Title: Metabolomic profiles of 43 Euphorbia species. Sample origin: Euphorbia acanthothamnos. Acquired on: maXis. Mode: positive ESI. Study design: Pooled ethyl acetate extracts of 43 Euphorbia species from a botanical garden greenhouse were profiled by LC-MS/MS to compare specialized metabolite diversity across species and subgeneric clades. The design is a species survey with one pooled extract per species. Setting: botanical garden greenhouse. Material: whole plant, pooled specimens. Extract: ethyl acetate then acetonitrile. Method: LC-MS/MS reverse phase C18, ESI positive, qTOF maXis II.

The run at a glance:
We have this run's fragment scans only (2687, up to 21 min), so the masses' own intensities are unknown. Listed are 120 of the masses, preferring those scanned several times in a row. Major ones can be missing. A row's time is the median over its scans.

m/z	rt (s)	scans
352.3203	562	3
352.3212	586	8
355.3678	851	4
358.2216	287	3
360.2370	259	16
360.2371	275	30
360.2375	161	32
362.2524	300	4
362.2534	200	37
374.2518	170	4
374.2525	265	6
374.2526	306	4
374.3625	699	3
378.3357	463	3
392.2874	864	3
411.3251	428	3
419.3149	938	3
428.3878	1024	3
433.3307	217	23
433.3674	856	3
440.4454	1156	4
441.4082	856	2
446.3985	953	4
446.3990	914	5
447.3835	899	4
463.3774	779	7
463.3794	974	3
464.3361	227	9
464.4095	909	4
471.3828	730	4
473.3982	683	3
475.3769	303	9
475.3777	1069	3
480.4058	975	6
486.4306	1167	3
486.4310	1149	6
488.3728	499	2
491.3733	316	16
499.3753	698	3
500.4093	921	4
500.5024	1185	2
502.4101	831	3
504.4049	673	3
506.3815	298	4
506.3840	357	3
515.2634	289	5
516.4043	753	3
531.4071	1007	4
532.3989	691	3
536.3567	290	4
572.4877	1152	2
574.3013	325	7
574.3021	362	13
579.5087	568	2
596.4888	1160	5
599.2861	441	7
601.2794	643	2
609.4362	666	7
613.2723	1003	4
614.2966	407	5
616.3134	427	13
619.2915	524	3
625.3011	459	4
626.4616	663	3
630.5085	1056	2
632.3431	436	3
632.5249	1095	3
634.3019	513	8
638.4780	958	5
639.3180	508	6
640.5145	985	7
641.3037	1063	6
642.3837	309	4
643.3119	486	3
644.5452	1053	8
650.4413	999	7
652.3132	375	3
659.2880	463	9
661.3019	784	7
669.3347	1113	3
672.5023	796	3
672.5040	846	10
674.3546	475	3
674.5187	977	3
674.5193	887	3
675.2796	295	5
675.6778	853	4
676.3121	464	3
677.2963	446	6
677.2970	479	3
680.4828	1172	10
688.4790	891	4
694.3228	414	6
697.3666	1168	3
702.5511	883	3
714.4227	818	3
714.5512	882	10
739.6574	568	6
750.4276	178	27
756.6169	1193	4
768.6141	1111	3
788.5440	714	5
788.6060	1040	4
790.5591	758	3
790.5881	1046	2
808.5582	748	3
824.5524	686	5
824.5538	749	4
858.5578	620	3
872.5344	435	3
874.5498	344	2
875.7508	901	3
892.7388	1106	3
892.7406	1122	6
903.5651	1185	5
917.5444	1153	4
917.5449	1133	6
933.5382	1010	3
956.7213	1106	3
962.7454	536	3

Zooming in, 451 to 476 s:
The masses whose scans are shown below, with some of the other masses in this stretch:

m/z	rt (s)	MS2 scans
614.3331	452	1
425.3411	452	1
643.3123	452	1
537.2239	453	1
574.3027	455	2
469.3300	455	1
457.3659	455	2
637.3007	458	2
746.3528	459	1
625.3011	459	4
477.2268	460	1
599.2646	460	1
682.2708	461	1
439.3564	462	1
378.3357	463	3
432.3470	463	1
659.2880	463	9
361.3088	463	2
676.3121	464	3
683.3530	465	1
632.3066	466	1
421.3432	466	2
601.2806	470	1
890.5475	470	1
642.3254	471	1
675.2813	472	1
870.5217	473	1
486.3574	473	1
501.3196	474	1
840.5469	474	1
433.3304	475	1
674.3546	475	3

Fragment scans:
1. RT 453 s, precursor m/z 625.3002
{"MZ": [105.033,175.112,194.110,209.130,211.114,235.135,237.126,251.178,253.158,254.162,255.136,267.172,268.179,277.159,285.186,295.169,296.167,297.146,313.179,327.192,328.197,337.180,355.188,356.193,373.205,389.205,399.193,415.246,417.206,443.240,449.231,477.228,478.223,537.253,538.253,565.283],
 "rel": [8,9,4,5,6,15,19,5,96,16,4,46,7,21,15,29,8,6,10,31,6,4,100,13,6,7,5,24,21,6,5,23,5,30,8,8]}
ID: Tentative composition C35H45O10+. Another ion of the same compound would help confirm this.

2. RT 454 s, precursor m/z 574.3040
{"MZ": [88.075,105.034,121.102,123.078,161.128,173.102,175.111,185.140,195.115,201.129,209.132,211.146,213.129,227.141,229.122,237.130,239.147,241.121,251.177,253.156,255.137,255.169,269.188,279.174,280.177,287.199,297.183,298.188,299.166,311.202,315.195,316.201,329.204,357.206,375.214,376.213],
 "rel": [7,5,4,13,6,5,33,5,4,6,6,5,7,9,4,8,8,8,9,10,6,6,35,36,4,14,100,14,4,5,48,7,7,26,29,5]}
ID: Fragments with one fitting formula: 88.075 C4H10NO+. No formula scored well. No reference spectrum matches.

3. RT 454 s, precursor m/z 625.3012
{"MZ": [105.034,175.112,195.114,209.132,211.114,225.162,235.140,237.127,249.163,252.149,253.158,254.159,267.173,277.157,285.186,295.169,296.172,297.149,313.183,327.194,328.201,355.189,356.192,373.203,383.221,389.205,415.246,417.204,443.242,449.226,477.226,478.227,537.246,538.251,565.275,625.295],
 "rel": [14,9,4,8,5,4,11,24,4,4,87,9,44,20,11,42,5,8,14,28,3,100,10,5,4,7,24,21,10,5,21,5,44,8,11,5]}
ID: Assigned ions: 355.189 C22H27O4+, 267.173 C19H23O+, 253.158 C18H21O+. C35H45O10+; most likely C35H44O10 as [M+H]+. No structure assigned.

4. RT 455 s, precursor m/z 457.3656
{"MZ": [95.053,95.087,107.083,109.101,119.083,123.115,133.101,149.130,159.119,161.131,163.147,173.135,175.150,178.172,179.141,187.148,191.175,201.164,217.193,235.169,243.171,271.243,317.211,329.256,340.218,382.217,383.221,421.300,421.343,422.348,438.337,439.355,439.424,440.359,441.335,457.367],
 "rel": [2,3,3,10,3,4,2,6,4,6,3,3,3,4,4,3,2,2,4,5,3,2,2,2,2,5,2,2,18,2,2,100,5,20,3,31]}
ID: Precursor loses 2 H2O to 421.343. Fragments with one fitting formula: 109.101 C8H13+. Candidate ion formulas, none certain: C30H49O3+, score 0.92. Top candidate: [M+H]+ of C30H48O3. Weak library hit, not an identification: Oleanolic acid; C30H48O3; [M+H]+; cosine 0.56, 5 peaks.

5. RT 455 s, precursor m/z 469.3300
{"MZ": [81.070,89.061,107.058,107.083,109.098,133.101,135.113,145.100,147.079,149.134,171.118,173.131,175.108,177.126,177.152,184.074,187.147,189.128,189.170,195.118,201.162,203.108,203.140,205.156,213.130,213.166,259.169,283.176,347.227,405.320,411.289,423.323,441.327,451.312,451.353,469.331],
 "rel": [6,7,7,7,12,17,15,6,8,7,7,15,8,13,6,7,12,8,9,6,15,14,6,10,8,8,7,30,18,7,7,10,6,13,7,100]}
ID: Precursor loses CH2O2 to 423.323. Fragments: 173.131 C13H17+, 133.101 C10H13+. Tentative composition C30H45O4+.

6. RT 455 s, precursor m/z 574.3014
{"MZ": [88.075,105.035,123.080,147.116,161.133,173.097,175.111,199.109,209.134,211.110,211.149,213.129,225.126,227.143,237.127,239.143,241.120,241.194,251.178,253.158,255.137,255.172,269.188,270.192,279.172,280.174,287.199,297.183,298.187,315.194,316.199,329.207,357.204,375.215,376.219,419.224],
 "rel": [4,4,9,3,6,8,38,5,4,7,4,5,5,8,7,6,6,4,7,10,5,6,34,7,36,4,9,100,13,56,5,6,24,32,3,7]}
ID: C31H44NO9+; most likely C31H40O9 as [M+NH4]+. No structure assigned.

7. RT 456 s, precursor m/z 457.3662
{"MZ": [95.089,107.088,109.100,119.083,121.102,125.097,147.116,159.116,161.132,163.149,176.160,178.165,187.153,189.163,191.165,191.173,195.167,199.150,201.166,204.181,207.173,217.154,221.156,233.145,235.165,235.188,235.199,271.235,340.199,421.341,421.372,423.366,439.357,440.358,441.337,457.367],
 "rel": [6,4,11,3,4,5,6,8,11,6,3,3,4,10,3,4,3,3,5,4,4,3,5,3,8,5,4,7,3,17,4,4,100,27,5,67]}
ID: The ion is C30H49O3+. This scan alone may not settle the call.

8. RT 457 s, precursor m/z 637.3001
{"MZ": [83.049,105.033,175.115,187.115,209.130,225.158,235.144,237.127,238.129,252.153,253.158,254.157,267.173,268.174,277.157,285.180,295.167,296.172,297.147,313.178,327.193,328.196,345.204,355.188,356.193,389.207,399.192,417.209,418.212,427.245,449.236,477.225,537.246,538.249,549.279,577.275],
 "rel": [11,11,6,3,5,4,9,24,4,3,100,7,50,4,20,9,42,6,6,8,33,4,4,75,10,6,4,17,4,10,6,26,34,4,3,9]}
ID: C36H45O10+; most likely C36H44O10 as [M+H]+. No structure assigned.

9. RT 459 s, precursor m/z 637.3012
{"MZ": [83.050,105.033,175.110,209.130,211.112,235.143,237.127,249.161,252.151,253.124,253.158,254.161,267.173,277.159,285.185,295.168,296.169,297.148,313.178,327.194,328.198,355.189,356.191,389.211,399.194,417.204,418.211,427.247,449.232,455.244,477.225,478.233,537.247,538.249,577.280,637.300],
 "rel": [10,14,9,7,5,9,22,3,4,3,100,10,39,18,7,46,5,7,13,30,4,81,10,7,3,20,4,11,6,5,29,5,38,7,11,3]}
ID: C36H45O10+; most likely C36H44O10 as [M+H]+. No structure assigned.

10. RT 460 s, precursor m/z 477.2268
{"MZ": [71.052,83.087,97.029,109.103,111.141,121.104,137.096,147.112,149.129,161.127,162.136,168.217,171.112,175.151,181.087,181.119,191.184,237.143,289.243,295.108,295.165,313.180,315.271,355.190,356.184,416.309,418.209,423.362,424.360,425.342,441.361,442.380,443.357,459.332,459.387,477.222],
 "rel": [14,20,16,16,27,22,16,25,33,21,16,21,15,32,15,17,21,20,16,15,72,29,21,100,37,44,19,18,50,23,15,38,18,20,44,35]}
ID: Fragments with one fitting formula: 147.112 C6H15N2O2+. No formula scored well. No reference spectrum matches.

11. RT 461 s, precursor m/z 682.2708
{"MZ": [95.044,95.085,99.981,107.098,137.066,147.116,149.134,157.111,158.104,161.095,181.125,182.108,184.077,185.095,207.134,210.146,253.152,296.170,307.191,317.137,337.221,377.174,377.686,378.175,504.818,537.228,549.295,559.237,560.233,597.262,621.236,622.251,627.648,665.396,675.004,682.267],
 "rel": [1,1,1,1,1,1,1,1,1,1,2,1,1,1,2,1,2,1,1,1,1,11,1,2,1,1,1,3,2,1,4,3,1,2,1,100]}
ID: Fragments with one fitting formula: 147.116 C11H15+, 95.085 C7H11+. No formula scored well. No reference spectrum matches.

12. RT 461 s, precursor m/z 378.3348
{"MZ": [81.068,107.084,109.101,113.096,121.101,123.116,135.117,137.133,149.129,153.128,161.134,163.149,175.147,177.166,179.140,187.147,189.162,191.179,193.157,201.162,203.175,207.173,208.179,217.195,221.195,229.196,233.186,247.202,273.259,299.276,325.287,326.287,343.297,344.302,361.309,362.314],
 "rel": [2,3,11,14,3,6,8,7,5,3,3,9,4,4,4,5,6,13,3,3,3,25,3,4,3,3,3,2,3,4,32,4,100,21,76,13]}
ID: Assigned ions: 361.309 C24H41O2+, 343.297 C24H39O+. C24H44NO2+; most likely C24H40O2 as [M+NH4]+. No structure assigned. Likely class: Steroids and steroid derivatives.
Possible structures for C24H40O2 [M+NH4]+ (probability): Aglaiabbreviatin C, CC(=O)C1CCC2(C)C1CCC1C3(C)CCC(O)C(C)(C)C3CCC12C (0.14) | something else (0.86)

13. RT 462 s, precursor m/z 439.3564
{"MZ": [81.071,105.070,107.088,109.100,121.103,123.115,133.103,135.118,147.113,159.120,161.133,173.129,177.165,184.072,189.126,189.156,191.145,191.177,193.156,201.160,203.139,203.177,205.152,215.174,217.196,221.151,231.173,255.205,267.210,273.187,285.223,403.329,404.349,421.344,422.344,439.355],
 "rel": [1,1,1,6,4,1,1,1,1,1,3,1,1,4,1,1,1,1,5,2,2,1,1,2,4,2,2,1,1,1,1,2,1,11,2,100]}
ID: Precursor loses H2O to 421.344. Fragments with one fitting formula: 123.115 C9H15+. No formula scored well. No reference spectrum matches.

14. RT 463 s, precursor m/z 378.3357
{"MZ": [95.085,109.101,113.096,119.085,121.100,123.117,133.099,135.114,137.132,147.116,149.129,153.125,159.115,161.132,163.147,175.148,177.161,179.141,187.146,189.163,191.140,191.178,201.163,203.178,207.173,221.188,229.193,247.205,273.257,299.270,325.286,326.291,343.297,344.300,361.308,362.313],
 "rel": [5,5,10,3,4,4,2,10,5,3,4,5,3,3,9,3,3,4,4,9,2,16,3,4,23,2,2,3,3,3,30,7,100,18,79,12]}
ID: C24H44NO2+; most likely C24H40O2 as [M+NH4]+. No structure assigned.
Possible structures for C24H40O2 [M+NH4]+ (probability): Aglaiabbreviatin C, CC(=O)C1CCC2(C)C1CCC1C3(C)CCC(O)C(C)(C)C3CCC12C (0.14) | something else (0.86)

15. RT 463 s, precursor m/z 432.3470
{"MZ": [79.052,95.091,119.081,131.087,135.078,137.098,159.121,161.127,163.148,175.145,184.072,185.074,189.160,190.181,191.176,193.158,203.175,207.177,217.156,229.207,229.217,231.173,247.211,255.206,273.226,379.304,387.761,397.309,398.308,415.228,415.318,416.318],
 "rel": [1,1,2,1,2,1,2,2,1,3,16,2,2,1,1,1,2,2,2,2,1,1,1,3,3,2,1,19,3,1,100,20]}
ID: Precursor loses NH3 to 415.318, H2O + NH3 to 397.309. Candidate ion formulas, none certain: C27H46NO3+, score 0.83. Assuming C27H46NO3+: fragments: 415.318 C27H43O3+, 397.309 C27H41O2+. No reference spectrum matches.

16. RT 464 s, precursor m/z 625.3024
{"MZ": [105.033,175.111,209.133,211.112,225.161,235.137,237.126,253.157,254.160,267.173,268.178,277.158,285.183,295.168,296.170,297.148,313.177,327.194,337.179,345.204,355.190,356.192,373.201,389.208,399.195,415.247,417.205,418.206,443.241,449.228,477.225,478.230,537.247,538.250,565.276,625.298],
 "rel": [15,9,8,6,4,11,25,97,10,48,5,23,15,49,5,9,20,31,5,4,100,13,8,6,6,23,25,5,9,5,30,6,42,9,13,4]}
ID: C35H45O10+; most likely C35H44O10 as [M+H]+. No structure assigned.

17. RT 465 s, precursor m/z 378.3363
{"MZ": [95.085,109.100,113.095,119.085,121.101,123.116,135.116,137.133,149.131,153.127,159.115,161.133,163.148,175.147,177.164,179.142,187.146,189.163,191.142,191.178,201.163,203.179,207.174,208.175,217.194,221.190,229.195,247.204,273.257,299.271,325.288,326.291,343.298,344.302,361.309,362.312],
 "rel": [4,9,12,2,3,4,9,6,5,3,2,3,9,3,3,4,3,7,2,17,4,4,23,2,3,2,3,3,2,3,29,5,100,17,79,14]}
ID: Fragments: 361.309 C24H41O2+, 343.298 C24H39O+, 325.288 C24H37+. C24H44NO2+; most likely C24H40O2 as [M+NH4]+. No structure assigned. Likely class: Steroids and steroid derivatives.
Possible structures for C24H40O2 [M+NH4]+ (probability): Aglaiabbreviatin C, CC(=O)C1CCC2(C)C1CCC1C3(C)CCC(O)C(C)(C)C3CCC12C (0.14) | something else (0.86)

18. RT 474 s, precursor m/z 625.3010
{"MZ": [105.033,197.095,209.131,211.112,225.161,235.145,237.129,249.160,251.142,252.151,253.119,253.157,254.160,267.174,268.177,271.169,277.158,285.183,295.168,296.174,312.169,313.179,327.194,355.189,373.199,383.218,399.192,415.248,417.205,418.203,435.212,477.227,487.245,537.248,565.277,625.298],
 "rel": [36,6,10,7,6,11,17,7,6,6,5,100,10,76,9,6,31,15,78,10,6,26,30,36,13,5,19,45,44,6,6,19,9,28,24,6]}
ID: Precursor loses C2H4O2 to 565.277. C35H45O10+; most likely C35H44O10 as [M+H]+. No structure assigned.

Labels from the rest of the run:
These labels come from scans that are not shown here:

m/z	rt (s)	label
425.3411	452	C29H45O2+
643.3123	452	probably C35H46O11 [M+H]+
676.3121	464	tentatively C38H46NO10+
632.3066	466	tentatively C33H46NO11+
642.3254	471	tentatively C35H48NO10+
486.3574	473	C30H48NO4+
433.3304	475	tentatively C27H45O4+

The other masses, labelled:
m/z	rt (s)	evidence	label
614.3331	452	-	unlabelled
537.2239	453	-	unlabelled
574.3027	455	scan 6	probably C31H40O9 [M+NH4]+
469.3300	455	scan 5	tentatively C30H45O4+
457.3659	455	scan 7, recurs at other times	probably C30H49O3+ (perhaps background, or a peak's tail)
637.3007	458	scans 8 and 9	probably C36H44O10 [M+H]+
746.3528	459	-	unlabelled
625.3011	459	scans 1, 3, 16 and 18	probably C35H44O10 [M+H]+
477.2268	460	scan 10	unlabelled
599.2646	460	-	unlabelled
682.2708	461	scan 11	unlabelled
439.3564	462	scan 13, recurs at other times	unlabelled (perhaps background, or a peak's tail)
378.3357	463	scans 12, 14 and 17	probably C24H40O2 [M+NH4]+
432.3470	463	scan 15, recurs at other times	unlabelled (perhaps background, or a peak's tail)
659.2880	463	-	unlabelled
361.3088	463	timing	probably [M+H]+ of the molecule that gives 378.3357 (C24H40O2)
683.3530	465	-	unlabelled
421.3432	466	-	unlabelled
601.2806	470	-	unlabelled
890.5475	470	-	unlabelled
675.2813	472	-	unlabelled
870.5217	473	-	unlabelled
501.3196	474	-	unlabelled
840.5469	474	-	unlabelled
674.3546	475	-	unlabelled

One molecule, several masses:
- At 463 s, 2 masses probably come from one molecule, C24H40O2: 378.3357 [M+NH4]+ and 361.3088 [M+H]+.